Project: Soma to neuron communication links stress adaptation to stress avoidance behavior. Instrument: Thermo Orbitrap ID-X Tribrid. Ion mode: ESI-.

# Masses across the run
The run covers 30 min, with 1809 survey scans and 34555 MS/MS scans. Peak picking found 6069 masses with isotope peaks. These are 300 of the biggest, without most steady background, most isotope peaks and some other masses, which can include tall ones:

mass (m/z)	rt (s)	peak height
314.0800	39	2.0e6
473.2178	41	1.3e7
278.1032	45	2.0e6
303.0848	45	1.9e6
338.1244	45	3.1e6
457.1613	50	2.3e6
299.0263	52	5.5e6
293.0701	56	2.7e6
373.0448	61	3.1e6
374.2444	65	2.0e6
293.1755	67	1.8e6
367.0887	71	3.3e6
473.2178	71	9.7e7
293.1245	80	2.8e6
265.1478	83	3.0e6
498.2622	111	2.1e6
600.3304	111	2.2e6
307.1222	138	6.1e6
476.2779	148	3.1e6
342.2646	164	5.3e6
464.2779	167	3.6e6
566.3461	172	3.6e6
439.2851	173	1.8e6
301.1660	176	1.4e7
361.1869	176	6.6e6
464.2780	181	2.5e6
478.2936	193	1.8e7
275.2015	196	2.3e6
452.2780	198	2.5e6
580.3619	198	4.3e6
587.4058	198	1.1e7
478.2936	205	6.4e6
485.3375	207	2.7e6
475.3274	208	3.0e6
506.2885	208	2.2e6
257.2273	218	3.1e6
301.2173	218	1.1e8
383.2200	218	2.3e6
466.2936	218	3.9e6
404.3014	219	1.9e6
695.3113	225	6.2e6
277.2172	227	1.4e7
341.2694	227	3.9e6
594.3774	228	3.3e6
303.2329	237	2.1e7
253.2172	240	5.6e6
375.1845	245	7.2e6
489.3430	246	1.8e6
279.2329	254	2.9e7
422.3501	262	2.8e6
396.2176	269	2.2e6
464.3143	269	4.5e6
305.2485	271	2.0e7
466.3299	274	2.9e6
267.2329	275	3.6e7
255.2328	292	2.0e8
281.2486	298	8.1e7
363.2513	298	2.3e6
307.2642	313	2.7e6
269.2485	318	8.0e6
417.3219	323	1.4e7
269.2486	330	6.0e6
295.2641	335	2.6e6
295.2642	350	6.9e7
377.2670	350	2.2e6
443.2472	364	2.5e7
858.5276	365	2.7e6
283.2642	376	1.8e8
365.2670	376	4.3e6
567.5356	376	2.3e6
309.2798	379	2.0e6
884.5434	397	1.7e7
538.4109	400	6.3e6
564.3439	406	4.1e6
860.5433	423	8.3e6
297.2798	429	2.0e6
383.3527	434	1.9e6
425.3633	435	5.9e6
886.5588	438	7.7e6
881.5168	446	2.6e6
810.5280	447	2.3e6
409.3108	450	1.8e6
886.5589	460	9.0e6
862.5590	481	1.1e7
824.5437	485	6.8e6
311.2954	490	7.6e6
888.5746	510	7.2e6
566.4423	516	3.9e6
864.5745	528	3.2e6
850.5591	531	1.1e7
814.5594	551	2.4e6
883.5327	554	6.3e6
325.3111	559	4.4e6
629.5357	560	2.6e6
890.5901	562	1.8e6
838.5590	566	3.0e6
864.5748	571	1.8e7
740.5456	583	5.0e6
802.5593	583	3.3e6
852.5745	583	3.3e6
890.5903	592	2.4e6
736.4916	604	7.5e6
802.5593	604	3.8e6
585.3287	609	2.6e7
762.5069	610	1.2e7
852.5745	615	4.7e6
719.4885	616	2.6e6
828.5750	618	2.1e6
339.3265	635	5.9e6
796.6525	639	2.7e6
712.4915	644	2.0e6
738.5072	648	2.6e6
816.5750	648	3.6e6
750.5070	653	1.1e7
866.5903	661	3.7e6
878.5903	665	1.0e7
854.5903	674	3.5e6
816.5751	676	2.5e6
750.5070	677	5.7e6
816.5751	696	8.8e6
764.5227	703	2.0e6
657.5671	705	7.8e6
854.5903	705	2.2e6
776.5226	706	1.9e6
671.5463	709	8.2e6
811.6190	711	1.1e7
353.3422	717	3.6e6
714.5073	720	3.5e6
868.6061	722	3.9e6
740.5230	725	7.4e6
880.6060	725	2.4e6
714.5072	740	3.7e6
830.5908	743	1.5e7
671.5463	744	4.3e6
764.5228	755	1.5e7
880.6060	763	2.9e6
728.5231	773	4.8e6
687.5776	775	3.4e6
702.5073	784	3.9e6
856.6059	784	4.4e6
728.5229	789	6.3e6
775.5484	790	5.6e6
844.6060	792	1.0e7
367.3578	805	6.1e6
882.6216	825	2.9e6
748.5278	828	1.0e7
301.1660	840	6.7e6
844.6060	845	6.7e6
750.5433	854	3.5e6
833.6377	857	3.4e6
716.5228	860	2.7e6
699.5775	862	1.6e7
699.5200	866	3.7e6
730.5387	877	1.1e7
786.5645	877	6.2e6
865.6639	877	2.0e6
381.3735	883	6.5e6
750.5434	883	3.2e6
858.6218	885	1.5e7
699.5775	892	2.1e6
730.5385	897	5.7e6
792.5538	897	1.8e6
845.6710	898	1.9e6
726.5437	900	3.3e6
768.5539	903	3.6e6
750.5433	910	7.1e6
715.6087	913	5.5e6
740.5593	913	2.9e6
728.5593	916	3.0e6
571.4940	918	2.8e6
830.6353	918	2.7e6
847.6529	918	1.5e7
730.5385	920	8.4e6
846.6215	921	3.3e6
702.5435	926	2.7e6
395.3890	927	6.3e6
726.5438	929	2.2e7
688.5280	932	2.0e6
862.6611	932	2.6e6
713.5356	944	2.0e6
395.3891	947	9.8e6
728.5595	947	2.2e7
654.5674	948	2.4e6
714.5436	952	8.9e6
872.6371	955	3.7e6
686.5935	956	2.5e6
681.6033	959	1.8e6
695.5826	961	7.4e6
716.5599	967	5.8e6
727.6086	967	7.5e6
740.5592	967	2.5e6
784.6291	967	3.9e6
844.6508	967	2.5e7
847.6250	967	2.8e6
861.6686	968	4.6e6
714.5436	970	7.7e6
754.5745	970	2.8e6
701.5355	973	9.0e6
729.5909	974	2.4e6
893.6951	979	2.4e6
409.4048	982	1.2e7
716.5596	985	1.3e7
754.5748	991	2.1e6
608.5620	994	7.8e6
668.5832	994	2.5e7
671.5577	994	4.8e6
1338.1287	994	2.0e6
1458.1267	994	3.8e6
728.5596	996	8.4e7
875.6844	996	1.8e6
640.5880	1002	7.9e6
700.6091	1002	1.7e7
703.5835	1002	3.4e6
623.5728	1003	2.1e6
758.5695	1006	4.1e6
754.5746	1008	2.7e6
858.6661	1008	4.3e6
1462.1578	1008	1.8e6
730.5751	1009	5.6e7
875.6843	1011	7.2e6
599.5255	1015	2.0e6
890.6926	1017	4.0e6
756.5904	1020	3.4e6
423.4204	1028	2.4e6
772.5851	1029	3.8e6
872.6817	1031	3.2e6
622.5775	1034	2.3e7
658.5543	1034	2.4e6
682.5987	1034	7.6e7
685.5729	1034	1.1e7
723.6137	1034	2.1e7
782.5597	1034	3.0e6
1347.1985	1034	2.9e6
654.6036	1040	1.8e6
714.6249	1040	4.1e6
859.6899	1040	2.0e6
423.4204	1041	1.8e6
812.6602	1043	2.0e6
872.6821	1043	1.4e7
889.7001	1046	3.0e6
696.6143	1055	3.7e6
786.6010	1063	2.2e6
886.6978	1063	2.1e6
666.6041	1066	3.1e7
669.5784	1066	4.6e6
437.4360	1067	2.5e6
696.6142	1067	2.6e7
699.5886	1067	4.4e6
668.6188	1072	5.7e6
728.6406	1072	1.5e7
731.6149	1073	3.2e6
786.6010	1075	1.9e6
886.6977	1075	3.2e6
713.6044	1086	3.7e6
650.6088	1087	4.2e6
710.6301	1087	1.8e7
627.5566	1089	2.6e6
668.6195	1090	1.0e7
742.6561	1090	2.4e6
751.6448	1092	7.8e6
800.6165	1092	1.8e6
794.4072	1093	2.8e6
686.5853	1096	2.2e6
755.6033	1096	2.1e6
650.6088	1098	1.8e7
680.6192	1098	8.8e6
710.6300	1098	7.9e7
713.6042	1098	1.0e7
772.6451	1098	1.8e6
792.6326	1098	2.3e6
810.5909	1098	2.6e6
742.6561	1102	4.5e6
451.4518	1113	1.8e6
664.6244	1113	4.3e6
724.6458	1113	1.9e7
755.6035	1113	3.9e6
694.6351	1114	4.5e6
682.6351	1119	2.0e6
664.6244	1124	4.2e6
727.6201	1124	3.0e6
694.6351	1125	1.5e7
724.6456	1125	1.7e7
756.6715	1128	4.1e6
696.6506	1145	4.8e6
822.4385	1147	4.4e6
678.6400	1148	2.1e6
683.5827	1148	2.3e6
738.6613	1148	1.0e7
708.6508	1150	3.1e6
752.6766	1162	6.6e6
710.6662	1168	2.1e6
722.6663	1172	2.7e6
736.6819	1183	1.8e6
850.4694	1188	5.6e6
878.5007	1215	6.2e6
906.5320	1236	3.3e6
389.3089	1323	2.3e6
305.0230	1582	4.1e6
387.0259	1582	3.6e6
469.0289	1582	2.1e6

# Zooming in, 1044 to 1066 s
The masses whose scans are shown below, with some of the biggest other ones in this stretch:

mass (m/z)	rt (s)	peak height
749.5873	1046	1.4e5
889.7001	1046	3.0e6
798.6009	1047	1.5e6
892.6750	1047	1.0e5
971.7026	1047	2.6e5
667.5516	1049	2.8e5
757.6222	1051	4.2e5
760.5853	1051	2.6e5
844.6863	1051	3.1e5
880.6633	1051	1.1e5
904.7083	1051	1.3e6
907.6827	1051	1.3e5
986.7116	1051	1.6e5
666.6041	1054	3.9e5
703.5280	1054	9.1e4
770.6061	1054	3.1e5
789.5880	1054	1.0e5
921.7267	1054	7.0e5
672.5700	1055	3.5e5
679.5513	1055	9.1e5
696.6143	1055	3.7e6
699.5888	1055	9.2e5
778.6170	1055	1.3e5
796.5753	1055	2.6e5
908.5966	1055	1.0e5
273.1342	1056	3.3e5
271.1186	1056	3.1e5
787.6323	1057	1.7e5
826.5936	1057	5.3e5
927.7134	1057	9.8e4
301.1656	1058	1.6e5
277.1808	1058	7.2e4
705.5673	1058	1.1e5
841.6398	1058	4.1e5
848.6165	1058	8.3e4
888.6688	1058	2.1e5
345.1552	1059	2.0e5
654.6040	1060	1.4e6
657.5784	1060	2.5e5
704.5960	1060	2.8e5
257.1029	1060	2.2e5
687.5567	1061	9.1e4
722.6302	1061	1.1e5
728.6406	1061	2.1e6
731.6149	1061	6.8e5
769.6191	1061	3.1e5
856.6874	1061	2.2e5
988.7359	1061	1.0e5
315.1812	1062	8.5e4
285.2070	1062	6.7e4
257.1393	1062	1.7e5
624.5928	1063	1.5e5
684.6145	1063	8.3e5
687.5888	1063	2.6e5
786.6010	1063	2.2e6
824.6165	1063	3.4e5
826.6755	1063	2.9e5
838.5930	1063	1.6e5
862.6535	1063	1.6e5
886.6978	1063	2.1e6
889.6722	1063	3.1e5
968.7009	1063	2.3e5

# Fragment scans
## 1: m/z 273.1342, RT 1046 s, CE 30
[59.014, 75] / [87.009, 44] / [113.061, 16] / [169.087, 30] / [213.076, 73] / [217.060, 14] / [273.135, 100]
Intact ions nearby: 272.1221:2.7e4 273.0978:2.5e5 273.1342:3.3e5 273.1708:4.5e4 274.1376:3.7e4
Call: Composition C13H21O6-; not identified further.
Assigned peaks:
273.135: precursor
213.076: C10H13O5- (loss of C3H8O)
169.087: C9H13O3-
113.061: C6H9O2-
87.009: C3H3O3-
59.014: C2H3O2-

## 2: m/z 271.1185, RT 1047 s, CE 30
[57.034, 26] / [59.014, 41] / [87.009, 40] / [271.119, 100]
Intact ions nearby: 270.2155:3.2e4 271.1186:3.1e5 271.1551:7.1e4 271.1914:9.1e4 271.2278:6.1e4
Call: Composition C13H19O6-; not identified further.
Assigned peaks:
271.119: precursor
87.009: C3H3O3-
59.014: C2H3O2-
57.034: C3H5O-

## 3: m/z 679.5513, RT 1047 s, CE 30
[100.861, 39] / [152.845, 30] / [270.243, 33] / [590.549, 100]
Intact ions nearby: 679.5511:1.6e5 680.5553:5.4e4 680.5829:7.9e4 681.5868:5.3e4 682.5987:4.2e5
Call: Likely inorganic or metal-containing ion.

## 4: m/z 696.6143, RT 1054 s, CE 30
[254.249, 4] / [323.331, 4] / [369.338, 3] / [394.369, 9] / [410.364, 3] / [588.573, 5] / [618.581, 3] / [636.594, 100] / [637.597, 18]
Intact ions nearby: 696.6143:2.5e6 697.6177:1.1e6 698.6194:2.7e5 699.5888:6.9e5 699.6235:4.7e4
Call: Composition C42H82NO6-; not identified further.
Assigned peaks:
636.594: C40H78NO4- (loss of C2H4O2)
588.573: C39H74NO2-
394.369: C25H48NO2-
323.331: C22H43O-
254.249: C16H32NO-

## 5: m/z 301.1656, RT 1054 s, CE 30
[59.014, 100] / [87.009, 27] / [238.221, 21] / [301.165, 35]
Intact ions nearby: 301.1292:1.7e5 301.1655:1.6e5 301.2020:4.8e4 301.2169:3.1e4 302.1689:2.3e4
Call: Composition C15H25O6-; not identified further.
Assigned peaks:
301.165: precursor
87.009: C3H3O3-
59.014: C2H3O2-

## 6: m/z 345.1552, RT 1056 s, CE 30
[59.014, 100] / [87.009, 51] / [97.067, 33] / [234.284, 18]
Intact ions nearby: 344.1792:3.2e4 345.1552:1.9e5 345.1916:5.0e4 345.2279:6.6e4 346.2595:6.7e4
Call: Composition C16H25O8-; not identified further.
Assigned peaks:
97.067: C6H9O-
87.009: C3H3O3-
59.014: C2H3O2-

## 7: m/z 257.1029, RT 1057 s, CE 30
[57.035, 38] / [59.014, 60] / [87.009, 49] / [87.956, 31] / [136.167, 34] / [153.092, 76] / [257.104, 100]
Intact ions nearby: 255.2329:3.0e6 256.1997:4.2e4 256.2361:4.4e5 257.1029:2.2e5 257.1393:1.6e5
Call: Composition C12H17O6-; not identified further.
Assigned peaks:
257.104: precursor
153.092: C9H13O2-
87.009: C3H3O3-
59.014: C2H3O2-
57.035: C3H5O-

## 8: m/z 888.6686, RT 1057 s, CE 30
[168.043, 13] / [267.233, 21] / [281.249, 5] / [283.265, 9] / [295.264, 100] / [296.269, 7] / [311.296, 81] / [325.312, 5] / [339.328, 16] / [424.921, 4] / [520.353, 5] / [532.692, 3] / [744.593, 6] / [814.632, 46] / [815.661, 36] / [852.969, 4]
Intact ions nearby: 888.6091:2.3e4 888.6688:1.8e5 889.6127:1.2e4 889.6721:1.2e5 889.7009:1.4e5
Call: [M+CH3COO]- of PC 19:1_20:0, C47H92NO8P (rule-based lipid annotation). Chain lengths come from the fragments; sn-positions and double-bond positions are open.
Assigned peaks:
814.632: C46H89NO8P- (loss of C3H6O2)
744.593: C42H83NO7P-
325.312: C21H41O2-
311.296: C20H39O2-
295.264: C19H35O2-
281.249: C18H33O2-
267.233: C17H31O2-
168.043: C4H11NO4P-

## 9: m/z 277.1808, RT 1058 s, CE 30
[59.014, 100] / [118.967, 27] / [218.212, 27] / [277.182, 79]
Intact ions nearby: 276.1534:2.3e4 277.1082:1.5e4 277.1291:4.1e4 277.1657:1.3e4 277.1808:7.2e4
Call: Composition C17H25O3-; not identified further.
Assigned peaks:
277.182: precursor
59.014: C2H3O2-

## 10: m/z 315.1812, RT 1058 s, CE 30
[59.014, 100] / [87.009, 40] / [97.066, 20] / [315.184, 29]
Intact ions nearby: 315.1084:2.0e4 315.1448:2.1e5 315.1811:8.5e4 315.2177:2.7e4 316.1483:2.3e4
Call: Composition C16H27O6-; not identified further.
Assigned peaks:
315.184: precursor
97.066: C6H9O-
87.009: C3H3O3-
59.014: C2H3O2-

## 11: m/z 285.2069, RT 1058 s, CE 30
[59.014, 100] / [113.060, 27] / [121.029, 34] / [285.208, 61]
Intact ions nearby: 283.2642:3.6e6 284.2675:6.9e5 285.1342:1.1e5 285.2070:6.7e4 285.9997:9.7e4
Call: Composition C16H29O4-; not identified further.
Assigned peaks:
285.208: precursor
121.029: C7H5O2-
113.060: C6H9O2-
59.014: C2H3O2-

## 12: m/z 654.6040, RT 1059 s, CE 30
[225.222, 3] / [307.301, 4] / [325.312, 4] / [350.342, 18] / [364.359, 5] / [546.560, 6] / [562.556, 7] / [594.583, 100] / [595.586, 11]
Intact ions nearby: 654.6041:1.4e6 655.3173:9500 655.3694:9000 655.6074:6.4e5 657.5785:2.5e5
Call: C40H80NO5-; most likely C38H77NO3 as [M+CH3COO]-. No structure assigned. Likely class: Sphingolipids.
Assigned peaks:
594.583: C38H76NO3- (loss of C2H4O2)
562.556: C37H72NO2- (loss of C3H8O3)
364.359: C24H46NO-
350.342: C23H44NO-
307.301: C21H39O-

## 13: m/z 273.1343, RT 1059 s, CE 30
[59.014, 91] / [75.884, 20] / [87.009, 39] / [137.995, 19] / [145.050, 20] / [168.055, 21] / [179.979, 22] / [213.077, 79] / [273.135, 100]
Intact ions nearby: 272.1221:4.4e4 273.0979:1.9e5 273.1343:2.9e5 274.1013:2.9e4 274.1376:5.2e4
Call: Composition C13H21O6-; not identified further.
Assigned peaks:
273.135: precursor
213.077: C10H13O5- (loss of C3H8O)
145.050: C6H9O4-
87.009: C3H3O3-
59.014: C2H3O2-

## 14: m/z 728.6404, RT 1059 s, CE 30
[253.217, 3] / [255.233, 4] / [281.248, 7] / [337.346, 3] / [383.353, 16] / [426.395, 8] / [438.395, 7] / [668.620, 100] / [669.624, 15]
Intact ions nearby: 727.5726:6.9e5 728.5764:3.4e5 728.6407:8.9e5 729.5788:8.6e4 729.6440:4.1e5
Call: C43H86NO7-; most likely C41H83NO5 as [M+CH3COO]-. No structure assigned. Likely class: Sphingolipids.
Assigned peaks:
668.620: C41H82NO5- (loss of C2H4O2)
438.395: C27H52NO3-
426.395: C26H52NO3-
383.353: C24H47O3-
281.248: C18H33O2-
255.233: C16H31O2-

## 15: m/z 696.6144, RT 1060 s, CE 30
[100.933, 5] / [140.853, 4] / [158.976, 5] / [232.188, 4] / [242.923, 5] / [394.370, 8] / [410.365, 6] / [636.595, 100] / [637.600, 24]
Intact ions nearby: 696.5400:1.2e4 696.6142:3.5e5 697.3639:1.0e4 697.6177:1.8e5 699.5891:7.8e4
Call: Composition C42H82NO6-; not identified further.
Assigned peaks:
636.595: C40H78NO4- (loss of C2H4O2)
410.365: C25H48NO3-

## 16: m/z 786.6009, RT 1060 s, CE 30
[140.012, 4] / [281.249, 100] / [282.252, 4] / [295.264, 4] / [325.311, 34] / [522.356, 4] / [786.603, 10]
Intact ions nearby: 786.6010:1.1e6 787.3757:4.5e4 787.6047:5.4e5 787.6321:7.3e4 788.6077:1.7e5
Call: Fragments are those of a phosphatidylethanolamine. Mass fits PE 18:1_21:0, C44H86NO8P, as [M-H]-.
Assigned peaks:
786.603: precursor
522.356: C26H53NO7P-
325.311: C21H41O2-
295.264: C19H35O2-
281.249: C18H33O2-
140.012: C2H7NO4P-

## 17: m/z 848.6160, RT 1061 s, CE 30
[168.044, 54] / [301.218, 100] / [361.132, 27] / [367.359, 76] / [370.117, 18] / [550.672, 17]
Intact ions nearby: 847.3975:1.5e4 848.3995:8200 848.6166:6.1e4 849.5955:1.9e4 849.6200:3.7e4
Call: C49H87NO8P-; most likely C49H88NO8P as [M-H]-. No structure assigned. Likely class: Glycerophospholipids.
Assigned peaks:
367.359: C24H47O2-
168.044: C4H11NO4P-

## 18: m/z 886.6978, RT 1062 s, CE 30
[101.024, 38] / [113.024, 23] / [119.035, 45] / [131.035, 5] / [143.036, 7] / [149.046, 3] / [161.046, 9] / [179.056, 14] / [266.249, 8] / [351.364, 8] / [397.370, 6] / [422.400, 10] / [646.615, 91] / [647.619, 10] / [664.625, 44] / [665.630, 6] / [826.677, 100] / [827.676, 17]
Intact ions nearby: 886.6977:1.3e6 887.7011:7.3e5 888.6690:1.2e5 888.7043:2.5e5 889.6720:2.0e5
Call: C50H96NO11-; most likely C48H93NO9 as [M+CH3COO]-. No structure assigned.
Assigned peaks:
826.677: C48H92NO9- (loss of C2H4O2)
664.625: C42H82NO4-
646.615: C42H80NO3-
422.400: C27H52NO2-
397.370: C25H49O3-
351.364: C24H47O-
266.249: C17H32NO-
179.056: C6H11O6-
161.046: C6H9O5-
143.036: C6H7O4-
131.035: C5H7O4-
119.035: C4H7O4-
113.024: C5H5O3-
101.024: C4H5O3-

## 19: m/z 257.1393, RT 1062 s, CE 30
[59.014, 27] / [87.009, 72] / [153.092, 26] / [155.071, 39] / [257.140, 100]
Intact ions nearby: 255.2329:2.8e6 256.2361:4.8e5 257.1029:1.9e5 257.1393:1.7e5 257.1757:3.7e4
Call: Composition C13H21O5-; not identified further.
Assigned peaks:
257.140: precursor
155.071: C8H11O3-
153.092: C9H13O2-
87.009: C3H3O3-
59.014: C2H3O2-

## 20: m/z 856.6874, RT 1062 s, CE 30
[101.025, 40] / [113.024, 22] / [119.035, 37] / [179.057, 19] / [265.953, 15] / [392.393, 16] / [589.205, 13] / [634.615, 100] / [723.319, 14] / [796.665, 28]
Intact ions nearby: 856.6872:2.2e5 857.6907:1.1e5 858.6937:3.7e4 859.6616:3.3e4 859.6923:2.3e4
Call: C49H94NO10-; most likely C47H91NO8 as [M+CH3COO]-. No structure assigned. Likely class: Sphingolipids.
Assigned peaks:
796.665: C47H90NO8- (loss of C2H4O2)
634.615: C41H80NO3-
179.057: C6H11O6-
119.035: C4H7O4-
113.024: C5H5O3-
101.025: C4H5O3-

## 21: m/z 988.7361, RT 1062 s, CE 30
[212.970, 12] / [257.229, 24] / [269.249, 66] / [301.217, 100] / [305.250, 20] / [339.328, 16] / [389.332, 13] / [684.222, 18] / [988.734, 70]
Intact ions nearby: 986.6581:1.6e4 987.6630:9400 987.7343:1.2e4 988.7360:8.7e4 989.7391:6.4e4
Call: C58H103NO9P-; most likely C58H104NO9P as [M-H]-. No structure assigned.
Assigned peaks:
988.734: precursor
301.217: C20H29O2-
269.249: C17H33O2-
Chance of each structure for C58H104NO9P [M-H]-:
CCC=CCC=CCC=CCC=CCC=CCCCC(=O)OC(COC(=O)CCCCCCCCCCCCCCCC)COP(=O)(O)OCCNC(=O)CCCCCCCCCCCCCCC: 0.09
CCC=CCC=CCC=CCC=CCC=CCCCC(=O)OCC(COP(=O)(O)OCCNC(=O)CCCCCCCCCCCCCCC)OC(=O)CCCCCCCCCCCCCCCC: 0.05
not listed: 0.86

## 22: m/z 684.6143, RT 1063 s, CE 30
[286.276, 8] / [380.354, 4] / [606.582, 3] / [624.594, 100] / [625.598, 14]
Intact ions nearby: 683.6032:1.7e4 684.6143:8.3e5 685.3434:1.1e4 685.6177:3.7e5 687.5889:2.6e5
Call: A weak lead: Cer 39:0;O3, C39H79NO4, [M+CH3COO]-.
Assigned peaks:
624.594: C39H78NO4- (loss of C2H4O2)
286.276: C17H36NO2-

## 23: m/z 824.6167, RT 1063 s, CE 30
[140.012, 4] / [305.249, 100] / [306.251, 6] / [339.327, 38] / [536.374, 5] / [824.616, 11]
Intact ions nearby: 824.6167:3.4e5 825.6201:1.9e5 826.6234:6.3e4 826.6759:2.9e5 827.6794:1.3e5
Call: The fragments point to phosphatidylethanolamine: PE 20:3_22:0, C47H88NO8P, [M-H]-.
Assigned peaks:
824.616: precursor
339.327: C22H43O2-
305.249: C20H33O2-
140.012: C2H7NO4P-

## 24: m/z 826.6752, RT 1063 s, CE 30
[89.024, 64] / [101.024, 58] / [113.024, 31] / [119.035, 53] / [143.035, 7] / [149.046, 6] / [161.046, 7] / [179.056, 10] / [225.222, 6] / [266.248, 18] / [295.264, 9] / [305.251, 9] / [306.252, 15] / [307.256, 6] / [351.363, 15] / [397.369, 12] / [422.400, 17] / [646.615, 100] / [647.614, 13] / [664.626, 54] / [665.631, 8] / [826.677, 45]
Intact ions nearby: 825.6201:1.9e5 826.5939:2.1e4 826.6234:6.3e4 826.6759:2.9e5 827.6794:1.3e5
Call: Appears at about the same time as scan 18, and the two masses fit one molecule, C48H93NO9, as [M+CH3COO]- there and [M-H]- here. The ion is then C48H92NO9-.
Assigned peaks:
826.677: precursor
664.626: C42H82NO4-
647.614: C46H79O-
646.615: C42H80NO3-
422.400: C27H52NO2-
397.369: C25H49O3-
351.363: C24H47O-
295.264: C19H35O2-
266.248: C17H32NO-
225.222: C15H29O-
179.056: C6H11O6-
161.046: C6H9O5-
149.046: C5H9O5-
143.035: C6H7O4-
119.035: C4H7O4-
113.024: C5H5O3-
101.024: C4H5O3-
89.024: C3H5O3-

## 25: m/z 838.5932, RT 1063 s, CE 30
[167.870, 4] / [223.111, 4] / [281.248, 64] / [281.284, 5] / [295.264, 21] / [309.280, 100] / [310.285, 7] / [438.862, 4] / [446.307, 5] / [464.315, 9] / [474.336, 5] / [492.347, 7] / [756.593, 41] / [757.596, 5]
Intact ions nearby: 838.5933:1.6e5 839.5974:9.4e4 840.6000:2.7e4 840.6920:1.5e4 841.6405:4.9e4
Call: Ion formula probably C45H86NNaO9P-. This ion alone may not settle the call.
Assigned peaks:
756.593: C43H83NO7P- (loss of C2H3NaO2)
492.347: C25H51NO6P-
474.336: C25H49NO5P-
464.315: C23H47NO6P-
446.307: C30H40NO2-
309.280: C20H37O2-
295.264: C19H35O2-
281.284: C19H37O-
281.248: C18H33O2-

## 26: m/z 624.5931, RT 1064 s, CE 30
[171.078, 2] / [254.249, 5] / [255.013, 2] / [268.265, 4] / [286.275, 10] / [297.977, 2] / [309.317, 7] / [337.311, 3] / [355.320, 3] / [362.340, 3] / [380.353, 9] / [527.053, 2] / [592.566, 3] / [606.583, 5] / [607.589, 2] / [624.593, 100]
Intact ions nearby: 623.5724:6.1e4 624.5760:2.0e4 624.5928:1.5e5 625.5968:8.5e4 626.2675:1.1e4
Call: Comes out with scan 22, and the two masses fit one molecule, C39H79NO4, as [M+CH3COO]- there and [M-H]- here. So this ion is probably C39H78NO4-.
Assigned peaks:
624.593: precursor
606.583: C39H76NO3- (loss of H2O)
592.566: C38H74NO3- (loss of CH4O)
380.353: C24H46NO2-
337.311: C22H41O2-
309.317: C21H41O-
286.275: C17H36NO2-
268.265: C17H34NO-
254.249: C16H32NO-

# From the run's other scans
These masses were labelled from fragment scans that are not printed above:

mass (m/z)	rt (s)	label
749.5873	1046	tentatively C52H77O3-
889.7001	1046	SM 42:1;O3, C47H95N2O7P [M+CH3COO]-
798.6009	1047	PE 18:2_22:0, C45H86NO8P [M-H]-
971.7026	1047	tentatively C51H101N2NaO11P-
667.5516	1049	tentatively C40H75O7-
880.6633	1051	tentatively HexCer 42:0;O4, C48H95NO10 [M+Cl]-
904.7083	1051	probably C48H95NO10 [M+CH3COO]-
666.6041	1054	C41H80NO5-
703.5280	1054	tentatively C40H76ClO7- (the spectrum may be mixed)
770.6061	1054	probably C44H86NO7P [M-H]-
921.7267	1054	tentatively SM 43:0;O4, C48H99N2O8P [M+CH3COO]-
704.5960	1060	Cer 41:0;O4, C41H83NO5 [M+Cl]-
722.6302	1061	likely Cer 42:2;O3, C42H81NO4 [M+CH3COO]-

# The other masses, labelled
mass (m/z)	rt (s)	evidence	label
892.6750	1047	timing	probably [M+NO3]- of the molecule that gives 889.7001 (SM 42:1;O3)
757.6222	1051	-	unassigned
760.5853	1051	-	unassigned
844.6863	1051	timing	probably [M-H]- of the molecule that gives 880.6633 (tentatively HexCer 42:0;O4)
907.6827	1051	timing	probably [M+NO3]- of the molecule that gives 880.6633 (tentatively HexCer 42:0;O4)
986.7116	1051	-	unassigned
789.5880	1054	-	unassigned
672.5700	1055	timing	probably [M+Cl]- of the molecule that gives 696.6143 (C40H79NO4)
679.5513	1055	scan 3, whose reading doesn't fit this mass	unassigned
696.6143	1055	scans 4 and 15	C42H82NO6-, which with 672.5700 and 699.5888 fits [M+CH3COO]- of C40H79NO4
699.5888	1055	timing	probably [M+NO3]- of the molecule that gives 696.6143 (C40H79NO4)
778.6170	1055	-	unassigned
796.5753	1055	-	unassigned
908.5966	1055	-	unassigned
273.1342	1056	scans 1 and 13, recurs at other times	C13H21O6- (perhaps background, or a peak's tail)
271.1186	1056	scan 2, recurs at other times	C13H19O6- (perhaps background, or a peak's tail)
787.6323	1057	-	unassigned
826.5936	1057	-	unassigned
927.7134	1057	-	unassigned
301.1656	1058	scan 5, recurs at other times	C15H25O6- (perhaps background, or a peak's tail)
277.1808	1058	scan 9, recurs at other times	C17H25O3- (perhaps background, or a peak's tail)
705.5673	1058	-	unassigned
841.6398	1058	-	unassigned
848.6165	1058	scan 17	probably C49H88NO8P [M-H]-
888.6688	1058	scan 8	PC 19:1_20:0, C47H92NO8P [M+CH3COO]-
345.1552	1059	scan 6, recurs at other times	C16H25O8- (perhaps background, or a peak's tail)
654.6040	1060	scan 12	probably C38H77NO3 [M+CH3COO]-
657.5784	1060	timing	probably [M+NO3]- of the molecule that gives 654.6040 (C38H77NO3)
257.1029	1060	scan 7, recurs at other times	C12H17O6- (perhaps background, or a peak's tail)
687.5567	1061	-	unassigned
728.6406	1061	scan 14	probably C41H83NO5 [M+CH3COO]-
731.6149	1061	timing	probably [M+NO3]- of the molecule that gives 704.5960 (Cer 41:0;O4)
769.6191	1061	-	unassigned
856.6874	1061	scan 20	probably C47H91NO8 [M+CH3COO]-
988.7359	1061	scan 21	probably C58H104NO9P [M-H]-
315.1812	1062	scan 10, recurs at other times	C16H27O6- (perhaps background, or a peak's tail)
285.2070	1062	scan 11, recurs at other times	C16H29O4- (perhaps background, or a peak's tail)
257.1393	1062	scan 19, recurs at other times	C13H21O5- (perhaps background, or a peak's tail)
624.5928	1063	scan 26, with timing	probably [M-H]- of the molecule that gives 684.6145 (tentatively Cer 39:0;O3)
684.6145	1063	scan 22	tentatively Cer 39:0;O3, C39H79NO4 [M+CH3COO]-
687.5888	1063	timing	probably [M+NO3]- of the molecule that gives 684.6145 (tentatively Cer 39:0;O3)
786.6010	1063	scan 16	PE 18:1_21:0, C44H86NO8P [M-H]-
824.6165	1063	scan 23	PE 20:3_22:0, C47H88NO8P [M-H]-
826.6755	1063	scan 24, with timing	probably [M-H]- of the molecule that gives 886.6978 (C48H93NO9)
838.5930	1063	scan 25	tentatively C45H86NNaO9P-
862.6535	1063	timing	probably [M+Cl]- of the molecule that gives 886.6978 (C48H93NO9)
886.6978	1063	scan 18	probably C48H93NO9 [M+CH3COO]-
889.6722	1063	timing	probably [M+NO3]- of the molecule that gives 886.6978 (C48H93NO9)
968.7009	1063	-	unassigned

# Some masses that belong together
- At 1046 s, 2 masses probably come from one molecule, SM 42:1;O3 (C47H95N2O7P): 889.7001 [M+CH3COO]- and 892.6750 [M+NO3]-.
- At 1051 s, 3 masses probably come from one molecule, tentatively HexCer 42:0;O4 (C48H95NO10): 880.6633 [M+Cl]-, 844.6863 [M-H]- and 907.6827 [M+NO3]-.
- At 1055 s, 3 masses probably come from one molecule, C40H79NO4: 696.6143 [M+CH3COO]-, 672.5700 [M+Cl]- and 699.5888 [M+NO3]-.
- At 1060 s, 2 masses probably come from one molecule, Cer 41:0;O4 (C41H83NO5): 704.5960 [M+Cl]- and 731.6149 [M+NO3]-.
- At 1060 s, 2 masses probably come from one molecule, C38H77NO3: 654.6040 [M+CH3COO]- and 657.5784 [M+NO3]-.
- At 1063 s, 3 masses probably come from one molecule, tentatively Cer 39:0;O3 (C39H79NO4): 684.6145 [M+CH3COO]-, 624.5928 [M-H]- and 687.5888 [M+NO3]-.
- At 1063 s, 4 masses probably come from one molecule, C48H93NO9: 886.6978 [M+CH3COO]-, 826.6755 [M-H]-, 862.6535 [M+Cl]- and 889.6722 [M+NO3]-.